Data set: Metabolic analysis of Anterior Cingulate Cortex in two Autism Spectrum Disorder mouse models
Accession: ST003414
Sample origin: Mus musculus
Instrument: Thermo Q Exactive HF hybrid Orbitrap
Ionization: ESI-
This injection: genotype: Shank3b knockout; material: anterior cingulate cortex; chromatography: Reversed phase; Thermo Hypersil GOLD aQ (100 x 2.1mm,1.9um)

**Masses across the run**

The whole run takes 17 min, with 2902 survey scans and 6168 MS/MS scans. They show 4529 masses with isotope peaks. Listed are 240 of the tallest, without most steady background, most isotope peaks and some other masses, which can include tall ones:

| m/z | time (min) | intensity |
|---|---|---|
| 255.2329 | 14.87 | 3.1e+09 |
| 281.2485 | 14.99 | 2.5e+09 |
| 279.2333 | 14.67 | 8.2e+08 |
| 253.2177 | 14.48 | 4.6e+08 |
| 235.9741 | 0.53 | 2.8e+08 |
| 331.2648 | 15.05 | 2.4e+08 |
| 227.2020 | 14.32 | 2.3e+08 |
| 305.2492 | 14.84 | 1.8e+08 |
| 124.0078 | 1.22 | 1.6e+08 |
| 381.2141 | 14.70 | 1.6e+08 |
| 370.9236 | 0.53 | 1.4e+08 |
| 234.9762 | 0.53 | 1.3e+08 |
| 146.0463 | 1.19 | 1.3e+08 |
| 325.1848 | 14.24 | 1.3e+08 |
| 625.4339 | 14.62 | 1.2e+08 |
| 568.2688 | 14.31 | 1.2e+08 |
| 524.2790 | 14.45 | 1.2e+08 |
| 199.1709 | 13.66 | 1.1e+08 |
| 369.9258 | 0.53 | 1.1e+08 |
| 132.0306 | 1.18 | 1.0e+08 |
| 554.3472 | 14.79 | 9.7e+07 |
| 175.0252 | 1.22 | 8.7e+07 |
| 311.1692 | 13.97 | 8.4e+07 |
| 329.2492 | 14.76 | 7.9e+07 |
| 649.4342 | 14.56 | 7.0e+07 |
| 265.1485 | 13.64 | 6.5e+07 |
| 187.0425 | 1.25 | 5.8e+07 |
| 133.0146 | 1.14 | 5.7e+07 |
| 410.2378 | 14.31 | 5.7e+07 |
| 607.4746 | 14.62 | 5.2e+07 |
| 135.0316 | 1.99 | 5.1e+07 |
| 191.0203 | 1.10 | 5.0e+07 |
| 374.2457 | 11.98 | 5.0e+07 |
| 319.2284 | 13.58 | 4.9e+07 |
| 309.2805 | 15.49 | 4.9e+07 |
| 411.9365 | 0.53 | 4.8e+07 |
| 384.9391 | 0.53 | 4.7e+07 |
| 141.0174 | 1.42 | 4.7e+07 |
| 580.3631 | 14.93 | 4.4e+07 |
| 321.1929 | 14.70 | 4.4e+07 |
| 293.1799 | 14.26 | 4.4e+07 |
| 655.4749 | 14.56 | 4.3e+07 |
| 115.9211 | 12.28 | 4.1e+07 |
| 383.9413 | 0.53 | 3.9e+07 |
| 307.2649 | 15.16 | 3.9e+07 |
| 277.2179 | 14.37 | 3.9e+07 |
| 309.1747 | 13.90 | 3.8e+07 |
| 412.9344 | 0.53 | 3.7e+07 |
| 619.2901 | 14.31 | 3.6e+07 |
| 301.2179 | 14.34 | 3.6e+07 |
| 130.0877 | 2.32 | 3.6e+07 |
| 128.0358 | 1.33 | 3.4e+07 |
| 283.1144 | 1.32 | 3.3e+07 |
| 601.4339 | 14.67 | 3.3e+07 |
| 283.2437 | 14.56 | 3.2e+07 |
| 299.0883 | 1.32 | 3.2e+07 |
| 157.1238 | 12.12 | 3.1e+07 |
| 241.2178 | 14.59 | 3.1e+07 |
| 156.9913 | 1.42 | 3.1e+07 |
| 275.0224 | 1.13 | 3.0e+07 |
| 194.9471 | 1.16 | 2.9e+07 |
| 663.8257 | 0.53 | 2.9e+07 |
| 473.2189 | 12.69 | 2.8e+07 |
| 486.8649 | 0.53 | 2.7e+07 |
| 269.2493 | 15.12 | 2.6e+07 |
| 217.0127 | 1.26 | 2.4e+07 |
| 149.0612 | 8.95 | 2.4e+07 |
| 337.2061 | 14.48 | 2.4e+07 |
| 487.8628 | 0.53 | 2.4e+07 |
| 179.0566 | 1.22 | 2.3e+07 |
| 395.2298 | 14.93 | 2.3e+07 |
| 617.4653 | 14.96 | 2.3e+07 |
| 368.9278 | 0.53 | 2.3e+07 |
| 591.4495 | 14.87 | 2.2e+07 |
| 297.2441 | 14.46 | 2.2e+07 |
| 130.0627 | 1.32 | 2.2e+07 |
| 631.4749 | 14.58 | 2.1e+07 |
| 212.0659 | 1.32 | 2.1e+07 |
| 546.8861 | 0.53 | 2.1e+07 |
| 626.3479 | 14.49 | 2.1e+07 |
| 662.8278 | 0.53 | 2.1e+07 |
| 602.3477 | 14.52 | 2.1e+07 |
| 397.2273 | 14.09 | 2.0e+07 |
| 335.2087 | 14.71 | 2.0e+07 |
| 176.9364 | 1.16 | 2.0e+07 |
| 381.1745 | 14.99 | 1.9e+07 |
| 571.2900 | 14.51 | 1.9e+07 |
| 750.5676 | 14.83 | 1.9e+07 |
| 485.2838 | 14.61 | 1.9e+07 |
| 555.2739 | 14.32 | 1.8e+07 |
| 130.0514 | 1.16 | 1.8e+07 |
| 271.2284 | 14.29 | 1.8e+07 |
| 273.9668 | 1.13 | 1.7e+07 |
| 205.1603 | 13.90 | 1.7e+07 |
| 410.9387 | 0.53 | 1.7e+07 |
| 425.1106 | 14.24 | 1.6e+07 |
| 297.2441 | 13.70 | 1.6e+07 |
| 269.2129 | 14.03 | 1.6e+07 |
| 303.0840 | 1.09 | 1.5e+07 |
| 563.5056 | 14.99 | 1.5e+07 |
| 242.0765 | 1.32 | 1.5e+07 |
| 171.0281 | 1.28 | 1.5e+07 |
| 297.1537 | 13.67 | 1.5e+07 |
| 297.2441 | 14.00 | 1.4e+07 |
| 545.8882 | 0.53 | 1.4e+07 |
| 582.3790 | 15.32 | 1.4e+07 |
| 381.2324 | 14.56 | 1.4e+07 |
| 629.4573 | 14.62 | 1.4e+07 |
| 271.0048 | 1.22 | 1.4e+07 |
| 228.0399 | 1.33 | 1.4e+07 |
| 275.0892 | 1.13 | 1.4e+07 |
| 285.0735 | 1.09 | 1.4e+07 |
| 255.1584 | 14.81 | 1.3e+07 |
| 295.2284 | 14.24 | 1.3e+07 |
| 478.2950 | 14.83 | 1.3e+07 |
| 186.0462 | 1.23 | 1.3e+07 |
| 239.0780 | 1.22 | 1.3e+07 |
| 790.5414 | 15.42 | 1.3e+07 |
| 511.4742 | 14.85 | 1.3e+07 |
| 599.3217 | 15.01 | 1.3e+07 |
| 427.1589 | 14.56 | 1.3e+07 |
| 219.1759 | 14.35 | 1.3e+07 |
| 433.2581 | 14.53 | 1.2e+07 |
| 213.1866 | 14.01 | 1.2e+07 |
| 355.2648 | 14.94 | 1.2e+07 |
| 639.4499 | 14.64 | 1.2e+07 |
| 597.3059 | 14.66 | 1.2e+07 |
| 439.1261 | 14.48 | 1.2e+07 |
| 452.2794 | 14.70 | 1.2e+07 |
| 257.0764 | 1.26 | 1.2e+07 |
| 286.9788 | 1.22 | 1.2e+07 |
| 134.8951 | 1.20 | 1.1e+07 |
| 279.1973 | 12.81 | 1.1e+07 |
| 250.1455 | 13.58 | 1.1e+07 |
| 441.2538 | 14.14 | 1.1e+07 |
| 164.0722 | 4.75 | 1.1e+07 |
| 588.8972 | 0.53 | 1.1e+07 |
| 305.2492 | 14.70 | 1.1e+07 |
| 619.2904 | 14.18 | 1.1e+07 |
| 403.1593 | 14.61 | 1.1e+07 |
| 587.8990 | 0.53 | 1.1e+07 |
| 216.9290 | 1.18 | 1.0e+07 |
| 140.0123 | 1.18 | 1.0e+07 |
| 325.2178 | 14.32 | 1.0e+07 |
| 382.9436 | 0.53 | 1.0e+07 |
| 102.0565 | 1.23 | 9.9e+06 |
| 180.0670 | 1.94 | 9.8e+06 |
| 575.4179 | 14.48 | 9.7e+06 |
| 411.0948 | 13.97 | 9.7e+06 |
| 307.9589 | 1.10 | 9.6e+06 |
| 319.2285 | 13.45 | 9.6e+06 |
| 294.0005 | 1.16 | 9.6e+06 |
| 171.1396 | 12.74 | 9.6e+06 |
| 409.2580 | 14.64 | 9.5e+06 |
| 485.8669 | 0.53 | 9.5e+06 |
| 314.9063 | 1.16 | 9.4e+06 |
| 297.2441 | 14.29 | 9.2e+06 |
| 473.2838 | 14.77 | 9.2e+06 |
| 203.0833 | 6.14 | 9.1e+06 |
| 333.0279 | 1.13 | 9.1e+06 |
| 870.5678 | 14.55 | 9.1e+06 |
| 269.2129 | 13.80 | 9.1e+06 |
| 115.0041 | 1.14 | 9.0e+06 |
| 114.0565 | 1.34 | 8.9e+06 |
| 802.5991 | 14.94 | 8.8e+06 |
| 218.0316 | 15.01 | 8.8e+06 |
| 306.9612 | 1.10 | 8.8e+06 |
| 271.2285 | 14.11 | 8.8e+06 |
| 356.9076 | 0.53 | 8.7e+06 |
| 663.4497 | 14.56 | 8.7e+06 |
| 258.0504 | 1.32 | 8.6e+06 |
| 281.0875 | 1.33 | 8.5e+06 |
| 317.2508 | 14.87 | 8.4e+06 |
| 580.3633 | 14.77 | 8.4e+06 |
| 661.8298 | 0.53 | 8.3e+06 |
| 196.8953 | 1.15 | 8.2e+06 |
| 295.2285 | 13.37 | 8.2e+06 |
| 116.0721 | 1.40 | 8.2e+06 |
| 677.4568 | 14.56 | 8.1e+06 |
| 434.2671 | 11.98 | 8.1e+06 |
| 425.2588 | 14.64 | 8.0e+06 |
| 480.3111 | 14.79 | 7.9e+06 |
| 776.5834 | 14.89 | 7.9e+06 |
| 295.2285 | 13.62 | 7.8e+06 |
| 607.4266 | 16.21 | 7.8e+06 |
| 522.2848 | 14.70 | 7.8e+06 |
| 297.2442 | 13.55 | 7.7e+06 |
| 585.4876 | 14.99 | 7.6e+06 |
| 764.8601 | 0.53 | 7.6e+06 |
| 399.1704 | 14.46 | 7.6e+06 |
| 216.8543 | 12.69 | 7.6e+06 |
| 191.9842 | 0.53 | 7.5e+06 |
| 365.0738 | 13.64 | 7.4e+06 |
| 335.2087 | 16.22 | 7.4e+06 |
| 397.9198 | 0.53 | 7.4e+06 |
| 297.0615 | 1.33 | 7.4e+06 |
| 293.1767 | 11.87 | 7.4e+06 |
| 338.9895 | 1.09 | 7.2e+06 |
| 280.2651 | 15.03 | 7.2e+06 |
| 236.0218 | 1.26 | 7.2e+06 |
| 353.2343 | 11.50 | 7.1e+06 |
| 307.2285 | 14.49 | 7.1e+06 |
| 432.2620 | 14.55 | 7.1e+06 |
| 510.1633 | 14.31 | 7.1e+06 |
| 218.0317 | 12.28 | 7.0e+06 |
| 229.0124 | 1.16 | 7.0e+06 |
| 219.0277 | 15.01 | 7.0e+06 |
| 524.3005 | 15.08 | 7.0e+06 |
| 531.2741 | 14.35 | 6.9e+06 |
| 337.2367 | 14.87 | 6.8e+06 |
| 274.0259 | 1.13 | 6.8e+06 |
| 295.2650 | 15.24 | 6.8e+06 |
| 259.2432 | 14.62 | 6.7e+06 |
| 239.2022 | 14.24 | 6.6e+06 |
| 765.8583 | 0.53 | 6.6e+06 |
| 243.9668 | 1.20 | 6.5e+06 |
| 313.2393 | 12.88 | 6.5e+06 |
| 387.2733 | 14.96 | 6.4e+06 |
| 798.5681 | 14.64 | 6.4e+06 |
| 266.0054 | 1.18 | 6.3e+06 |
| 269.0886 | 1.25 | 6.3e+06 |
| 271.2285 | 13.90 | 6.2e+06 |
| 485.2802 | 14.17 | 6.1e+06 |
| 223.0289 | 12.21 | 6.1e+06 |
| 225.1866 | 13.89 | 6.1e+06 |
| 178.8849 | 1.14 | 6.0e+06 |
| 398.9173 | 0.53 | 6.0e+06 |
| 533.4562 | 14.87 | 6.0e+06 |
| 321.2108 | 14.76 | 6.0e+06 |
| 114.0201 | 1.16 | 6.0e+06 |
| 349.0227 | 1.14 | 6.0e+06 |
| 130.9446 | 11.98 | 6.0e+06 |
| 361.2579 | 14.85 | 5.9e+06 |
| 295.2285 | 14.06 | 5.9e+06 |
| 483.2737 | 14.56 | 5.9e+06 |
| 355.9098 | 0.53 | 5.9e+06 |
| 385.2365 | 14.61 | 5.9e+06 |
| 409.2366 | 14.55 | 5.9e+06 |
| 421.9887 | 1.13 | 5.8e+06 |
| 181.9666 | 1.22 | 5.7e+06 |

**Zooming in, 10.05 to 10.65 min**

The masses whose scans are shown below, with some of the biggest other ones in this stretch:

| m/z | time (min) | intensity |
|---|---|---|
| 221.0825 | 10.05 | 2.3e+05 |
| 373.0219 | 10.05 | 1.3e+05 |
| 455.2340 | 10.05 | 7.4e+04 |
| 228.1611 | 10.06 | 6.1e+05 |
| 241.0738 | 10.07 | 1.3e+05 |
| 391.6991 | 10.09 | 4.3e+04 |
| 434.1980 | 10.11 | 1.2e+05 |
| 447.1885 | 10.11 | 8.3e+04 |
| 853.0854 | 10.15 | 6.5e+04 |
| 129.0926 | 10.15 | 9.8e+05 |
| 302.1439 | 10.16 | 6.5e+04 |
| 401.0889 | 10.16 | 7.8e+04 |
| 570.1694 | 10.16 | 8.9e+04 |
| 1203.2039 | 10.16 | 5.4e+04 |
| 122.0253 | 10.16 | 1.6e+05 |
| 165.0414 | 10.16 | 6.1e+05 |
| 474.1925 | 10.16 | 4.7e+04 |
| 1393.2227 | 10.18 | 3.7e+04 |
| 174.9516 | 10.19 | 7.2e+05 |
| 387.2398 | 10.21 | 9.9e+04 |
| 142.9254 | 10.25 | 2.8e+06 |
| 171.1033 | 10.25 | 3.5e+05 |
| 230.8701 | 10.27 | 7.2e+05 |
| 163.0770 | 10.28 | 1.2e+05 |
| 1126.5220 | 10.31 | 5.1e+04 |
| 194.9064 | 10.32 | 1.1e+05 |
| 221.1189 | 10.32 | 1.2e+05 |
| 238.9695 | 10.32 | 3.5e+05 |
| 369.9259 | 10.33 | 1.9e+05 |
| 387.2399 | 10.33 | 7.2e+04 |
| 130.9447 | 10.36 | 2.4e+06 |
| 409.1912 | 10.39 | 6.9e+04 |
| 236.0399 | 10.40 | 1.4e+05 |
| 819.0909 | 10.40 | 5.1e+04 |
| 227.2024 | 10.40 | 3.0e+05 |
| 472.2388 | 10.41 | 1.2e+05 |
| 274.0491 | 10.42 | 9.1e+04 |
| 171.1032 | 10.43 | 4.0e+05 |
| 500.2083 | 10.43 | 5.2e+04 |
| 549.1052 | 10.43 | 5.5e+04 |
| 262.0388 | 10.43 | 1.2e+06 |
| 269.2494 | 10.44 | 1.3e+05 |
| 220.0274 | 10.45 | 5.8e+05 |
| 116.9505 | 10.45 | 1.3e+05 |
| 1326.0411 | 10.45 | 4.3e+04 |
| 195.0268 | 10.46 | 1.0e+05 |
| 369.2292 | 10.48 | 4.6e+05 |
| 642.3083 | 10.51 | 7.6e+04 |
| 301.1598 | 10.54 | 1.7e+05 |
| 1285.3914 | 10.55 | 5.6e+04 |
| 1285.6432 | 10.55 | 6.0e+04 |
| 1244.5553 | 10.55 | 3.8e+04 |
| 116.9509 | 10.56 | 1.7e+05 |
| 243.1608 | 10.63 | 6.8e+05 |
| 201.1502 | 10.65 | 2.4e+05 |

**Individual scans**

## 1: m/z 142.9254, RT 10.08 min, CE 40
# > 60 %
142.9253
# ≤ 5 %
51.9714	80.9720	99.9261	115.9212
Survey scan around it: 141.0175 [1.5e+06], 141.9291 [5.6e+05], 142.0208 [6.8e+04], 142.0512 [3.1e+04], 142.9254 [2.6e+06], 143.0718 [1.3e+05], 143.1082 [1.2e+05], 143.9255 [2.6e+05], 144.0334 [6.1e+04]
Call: Ion formula probably C3BrN2-.

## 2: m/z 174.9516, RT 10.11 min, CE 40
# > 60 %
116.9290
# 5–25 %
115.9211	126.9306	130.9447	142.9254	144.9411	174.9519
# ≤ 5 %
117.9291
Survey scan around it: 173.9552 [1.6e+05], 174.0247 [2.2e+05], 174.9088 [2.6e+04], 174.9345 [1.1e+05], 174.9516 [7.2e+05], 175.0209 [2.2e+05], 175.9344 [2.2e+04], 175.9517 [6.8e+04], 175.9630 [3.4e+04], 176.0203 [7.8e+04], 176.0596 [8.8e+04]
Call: Likely inorganic or metal-containing ion. Estimated probability 0.80.

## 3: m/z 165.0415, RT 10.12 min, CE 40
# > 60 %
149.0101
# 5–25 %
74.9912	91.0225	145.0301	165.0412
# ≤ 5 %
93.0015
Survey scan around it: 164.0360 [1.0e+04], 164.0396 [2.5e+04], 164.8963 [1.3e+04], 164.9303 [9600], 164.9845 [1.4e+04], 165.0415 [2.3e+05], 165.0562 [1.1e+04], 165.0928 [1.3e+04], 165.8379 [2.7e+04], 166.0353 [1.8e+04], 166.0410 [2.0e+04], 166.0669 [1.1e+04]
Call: Formula candidates: C6H13OS2- 0.66. Top candidate: [M-H]- of C6H14OS2. Assuming C6H13OS2-: peaks explained: 149.0101 C5H9OS2-, 91.0225 C3H7OS-, 74.9912 C2H3OS-.

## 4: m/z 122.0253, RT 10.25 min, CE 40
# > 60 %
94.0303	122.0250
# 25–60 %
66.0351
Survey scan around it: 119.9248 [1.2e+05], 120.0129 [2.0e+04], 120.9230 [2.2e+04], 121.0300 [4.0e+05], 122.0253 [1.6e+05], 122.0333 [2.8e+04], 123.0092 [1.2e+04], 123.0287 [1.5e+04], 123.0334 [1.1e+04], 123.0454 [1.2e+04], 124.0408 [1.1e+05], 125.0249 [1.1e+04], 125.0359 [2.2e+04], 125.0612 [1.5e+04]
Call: Ion C6H4NO2-, likely [M-H]- of C6H5NO2; structure open. Estimated probability 0.99.
Annotated peaks:
66.0351 C4H4N-
94.0303 C5H4NO-
122.0250 C6H4NO2- (precursor)
Chance of each structure for C6H5NO2 [M-H]-:
0.08 1H-pyrrole-2,5-dicarbaldehyde, O=Cc1ccc(C=O)[nH]1
0.05 1H-pyrrole-2,4-dicarbaldehyde, O=Cc1c[nH]c(C=O)c1
0.87 other

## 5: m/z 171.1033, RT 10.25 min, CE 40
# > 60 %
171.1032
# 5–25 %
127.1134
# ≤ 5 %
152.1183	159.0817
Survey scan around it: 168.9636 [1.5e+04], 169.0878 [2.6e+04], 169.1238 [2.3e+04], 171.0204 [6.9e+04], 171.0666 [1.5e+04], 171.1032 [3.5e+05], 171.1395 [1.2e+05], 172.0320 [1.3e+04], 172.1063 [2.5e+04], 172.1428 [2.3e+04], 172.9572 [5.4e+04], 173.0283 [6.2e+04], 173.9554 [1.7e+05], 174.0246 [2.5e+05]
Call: Ion formula C9H15O3-; adduct and structure open. Estimated probability 0.96.
Annotated peaks:
127.1134 C8H15O-
171.1032 C9H15O3- (precursor)

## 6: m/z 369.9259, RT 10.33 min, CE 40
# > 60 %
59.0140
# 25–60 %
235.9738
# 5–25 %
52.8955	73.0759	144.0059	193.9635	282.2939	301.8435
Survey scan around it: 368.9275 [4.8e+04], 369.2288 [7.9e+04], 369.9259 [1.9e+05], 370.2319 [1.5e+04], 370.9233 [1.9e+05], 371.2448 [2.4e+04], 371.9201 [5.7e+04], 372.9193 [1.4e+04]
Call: Likely inorganic or metal-containing ion. Estimated probability 0.80.

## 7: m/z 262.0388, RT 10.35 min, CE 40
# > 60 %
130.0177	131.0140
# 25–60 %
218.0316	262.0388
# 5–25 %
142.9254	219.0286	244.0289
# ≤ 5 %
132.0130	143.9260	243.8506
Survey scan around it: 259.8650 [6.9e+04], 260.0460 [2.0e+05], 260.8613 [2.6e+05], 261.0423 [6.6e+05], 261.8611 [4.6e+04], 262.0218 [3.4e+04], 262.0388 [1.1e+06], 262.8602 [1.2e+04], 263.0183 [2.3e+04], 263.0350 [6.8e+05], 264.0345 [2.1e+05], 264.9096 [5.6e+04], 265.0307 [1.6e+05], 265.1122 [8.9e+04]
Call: Likely metal adduct ion. Estimated probability 0.60.

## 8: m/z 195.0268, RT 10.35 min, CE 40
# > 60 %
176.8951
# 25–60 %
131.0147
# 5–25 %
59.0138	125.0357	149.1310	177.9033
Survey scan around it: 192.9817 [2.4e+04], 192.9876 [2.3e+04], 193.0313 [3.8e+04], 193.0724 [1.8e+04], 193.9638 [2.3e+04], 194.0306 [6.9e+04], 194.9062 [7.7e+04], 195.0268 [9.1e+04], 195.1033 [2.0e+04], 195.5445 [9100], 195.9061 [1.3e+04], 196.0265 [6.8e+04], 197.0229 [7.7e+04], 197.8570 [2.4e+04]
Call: Likely inorganic or metal-containing ion. This scan alone may not settle the call. Estimated probability 0.78. The spectrum may be mixed.

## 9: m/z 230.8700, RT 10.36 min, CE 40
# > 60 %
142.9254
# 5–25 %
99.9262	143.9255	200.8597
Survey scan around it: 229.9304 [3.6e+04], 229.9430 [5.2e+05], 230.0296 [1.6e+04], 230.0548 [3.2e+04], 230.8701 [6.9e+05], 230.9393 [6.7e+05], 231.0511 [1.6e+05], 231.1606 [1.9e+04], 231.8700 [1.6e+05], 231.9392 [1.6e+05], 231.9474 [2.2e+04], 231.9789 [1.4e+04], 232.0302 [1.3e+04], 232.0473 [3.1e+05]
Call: Likely inorganic or metal-containing ion. Estimated probability 0.80. The spectrum may be mixed.

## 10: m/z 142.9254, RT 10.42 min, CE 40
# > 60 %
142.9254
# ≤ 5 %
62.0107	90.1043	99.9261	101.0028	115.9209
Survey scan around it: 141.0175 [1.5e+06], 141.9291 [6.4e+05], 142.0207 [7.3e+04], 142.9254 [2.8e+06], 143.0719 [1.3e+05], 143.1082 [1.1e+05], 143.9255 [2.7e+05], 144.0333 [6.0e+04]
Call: Ion formula probably C3BrN2-. This scan alone may not settle the call.

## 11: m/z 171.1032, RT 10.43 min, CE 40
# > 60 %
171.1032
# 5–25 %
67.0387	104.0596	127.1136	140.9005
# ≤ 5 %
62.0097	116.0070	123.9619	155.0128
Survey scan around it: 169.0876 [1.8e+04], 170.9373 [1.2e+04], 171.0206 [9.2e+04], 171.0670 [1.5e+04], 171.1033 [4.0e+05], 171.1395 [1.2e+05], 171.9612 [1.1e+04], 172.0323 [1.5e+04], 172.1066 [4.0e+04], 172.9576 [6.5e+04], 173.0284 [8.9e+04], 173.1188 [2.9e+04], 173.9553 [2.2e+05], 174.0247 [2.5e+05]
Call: Ion formula probably C9H15O3-.

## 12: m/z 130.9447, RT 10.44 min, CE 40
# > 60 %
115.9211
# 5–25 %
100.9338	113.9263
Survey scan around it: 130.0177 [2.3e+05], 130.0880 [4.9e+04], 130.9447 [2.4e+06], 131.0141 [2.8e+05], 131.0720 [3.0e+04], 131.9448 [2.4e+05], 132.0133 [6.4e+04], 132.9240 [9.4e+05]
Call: Likely inorganic or metal-containing ion. Estimated probability 0.80.

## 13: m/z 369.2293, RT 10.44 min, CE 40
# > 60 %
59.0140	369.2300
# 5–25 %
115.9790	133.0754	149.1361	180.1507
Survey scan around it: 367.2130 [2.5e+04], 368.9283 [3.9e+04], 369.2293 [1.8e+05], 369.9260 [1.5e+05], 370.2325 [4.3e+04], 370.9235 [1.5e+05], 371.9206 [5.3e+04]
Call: Ion formula probably C20H33O6-. Estimated probability 0.81. The spectrum may be mixed.
Annotated peaks:
59.0140 C2H3O2-
369.2300 C20H33O6- (precursor)

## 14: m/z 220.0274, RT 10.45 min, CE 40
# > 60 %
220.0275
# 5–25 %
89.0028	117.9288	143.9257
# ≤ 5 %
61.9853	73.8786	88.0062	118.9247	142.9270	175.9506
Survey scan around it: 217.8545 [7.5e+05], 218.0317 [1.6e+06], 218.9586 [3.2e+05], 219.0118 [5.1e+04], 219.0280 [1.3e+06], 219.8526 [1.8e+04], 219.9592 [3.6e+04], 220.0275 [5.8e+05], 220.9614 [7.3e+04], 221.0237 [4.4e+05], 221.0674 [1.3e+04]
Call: Likely inorganic or metal-containing ion. This scan alone may not settle the call. Estimated probability 0.78.

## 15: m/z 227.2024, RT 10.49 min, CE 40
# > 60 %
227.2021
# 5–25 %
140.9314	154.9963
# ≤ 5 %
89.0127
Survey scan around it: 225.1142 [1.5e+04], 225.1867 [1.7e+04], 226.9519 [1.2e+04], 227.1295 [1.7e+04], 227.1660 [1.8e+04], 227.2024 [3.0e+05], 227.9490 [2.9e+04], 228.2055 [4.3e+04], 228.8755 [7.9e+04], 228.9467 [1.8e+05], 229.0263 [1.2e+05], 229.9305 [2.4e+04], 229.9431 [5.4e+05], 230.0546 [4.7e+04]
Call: Ion formula C14H27O2-; adduct and structure open.

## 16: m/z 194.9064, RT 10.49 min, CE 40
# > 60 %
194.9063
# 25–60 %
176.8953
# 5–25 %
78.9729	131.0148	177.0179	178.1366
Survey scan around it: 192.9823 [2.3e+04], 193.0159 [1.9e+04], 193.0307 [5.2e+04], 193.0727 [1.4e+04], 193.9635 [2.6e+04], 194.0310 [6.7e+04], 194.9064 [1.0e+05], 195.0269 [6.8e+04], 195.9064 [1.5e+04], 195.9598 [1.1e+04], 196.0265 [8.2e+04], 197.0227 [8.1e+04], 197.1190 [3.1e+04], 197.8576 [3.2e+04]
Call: Likely inorganic or metal-containing ion. This scan alone may not settle the call. Estimated probability 0.78.

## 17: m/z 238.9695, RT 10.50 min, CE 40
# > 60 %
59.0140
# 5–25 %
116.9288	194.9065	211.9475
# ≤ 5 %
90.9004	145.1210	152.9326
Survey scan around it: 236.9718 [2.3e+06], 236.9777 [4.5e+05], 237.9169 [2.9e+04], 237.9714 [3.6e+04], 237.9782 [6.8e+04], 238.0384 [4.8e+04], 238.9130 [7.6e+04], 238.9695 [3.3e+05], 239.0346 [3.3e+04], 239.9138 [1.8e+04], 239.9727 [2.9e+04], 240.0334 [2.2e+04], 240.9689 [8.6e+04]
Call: Formula candidates: C6H7O6S2- 0.41.

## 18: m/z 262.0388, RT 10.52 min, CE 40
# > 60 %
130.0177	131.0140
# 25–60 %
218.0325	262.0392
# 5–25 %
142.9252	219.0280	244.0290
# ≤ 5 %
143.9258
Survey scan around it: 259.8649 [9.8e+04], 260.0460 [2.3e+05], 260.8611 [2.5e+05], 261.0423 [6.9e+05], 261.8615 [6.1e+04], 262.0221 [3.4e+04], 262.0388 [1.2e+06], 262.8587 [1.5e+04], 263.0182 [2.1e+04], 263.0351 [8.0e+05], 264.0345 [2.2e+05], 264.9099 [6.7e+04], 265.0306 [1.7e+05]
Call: Likely metal adduct ion. Estimated probability 0.60.

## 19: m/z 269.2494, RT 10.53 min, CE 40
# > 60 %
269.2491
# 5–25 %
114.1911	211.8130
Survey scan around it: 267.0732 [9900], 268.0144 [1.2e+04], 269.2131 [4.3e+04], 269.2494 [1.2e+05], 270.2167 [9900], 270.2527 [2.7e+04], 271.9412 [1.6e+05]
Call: Ion formula probably C17H33O2-. This scan alone may not settle the call.

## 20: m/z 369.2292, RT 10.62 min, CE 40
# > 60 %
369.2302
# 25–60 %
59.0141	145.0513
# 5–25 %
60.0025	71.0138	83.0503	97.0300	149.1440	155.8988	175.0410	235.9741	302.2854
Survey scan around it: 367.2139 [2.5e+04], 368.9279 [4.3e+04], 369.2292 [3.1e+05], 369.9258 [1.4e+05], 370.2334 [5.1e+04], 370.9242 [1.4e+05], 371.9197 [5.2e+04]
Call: Ion formula probably C20H33O6-. This scan alone may not settle the call. Estimated probability 0.84.
Annotated peaks:
59.0141 C2H3O2-
71.0138 C3H3O2-
83.0503 C5H7O-
97.0300 C5H5O2-
145.0513 C6H9O4-
175.0410 C10H7O3-
369.2302 C20H33O6- (precursor)

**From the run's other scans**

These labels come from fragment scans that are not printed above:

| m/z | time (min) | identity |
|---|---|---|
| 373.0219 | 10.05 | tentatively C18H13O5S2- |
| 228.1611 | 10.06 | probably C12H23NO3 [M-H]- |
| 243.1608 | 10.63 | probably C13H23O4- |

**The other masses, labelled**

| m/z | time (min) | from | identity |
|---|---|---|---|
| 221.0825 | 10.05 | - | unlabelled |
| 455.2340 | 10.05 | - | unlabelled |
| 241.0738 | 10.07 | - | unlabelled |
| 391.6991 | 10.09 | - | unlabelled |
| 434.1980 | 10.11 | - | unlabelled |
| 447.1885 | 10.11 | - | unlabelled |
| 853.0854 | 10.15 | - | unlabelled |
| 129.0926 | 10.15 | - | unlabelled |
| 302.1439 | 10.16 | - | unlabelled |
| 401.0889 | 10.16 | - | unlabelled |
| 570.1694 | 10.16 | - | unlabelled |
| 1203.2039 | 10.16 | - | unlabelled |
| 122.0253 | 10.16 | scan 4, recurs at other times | probably C6H5NO2 [M-H]- (perhaps background, or a peak's tail) |
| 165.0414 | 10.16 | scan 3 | unlabelled |
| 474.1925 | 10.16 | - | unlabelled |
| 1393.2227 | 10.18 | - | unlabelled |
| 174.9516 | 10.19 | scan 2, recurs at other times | probably an inorganic or metal-containing ion (perhaps background, or a peak's tail) |
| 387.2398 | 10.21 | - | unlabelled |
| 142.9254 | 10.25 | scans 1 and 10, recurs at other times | tentatively C3BrN2- (perhaps background, or a peak's tail) |
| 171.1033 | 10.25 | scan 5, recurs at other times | C9H15O3- (perhaps background, or a peak's tail) |
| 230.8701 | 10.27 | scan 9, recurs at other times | probably an inorganic or metal-containing ion (perhaps background, or a peak's tail) |
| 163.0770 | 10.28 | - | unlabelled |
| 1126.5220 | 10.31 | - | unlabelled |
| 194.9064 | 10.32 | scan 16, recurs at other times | probably an inorganic or metal-containing ion (perhaps background, or a peak's tail) |
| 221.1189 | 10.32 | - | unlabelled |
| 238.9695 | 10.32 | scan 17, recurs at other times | unlabelled (perhaps background, or a peak's tail) |
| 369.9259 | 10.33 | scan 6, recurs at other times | probably an inorganic or metal-containing ion (perhaps background, or a peak's tail) |
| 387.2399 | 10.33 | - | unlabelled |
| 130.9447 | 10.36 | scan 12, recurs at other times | probably an inorganic or metal-containing ion (perhaps background, or a peak's tail) |
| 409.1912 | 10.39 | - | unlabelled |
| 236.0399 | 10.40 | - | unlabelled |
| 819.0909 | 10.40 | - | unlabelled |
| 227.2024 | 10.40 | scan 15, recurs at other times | probably C14H27O2- (perhaps background, or a peak's tail) |
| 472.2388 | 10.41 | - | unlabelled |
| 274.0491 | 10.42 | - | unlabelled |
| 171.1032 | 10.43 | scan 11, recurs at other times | tentatively C9H15O3- (perhaps background, or a peak's tail) |
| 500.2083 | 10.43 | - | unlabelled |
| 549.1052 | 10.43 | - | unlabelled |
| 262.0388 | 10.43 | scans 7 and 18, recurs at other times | probably a metal adduct ion (perhaps background, or a peak's tail) |
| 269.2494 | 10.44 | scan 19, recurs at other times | tentatively C17H33O2- (perhaps background, or a peak's tail) |
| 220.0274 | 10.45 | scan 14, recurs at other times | probably an inorganic or metal-containing ion (perhaps background, or a peak's tail) |
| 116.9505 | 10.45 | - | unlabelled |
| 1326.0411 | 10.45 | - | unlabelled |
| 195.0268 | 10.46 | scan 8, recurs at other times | probably an inorganic or metal-containing ion (perhaps background, or a peak's tail) |
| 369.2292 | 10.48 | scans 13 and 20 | tentatively C20H33O6- (the spectrum may be mixed) |
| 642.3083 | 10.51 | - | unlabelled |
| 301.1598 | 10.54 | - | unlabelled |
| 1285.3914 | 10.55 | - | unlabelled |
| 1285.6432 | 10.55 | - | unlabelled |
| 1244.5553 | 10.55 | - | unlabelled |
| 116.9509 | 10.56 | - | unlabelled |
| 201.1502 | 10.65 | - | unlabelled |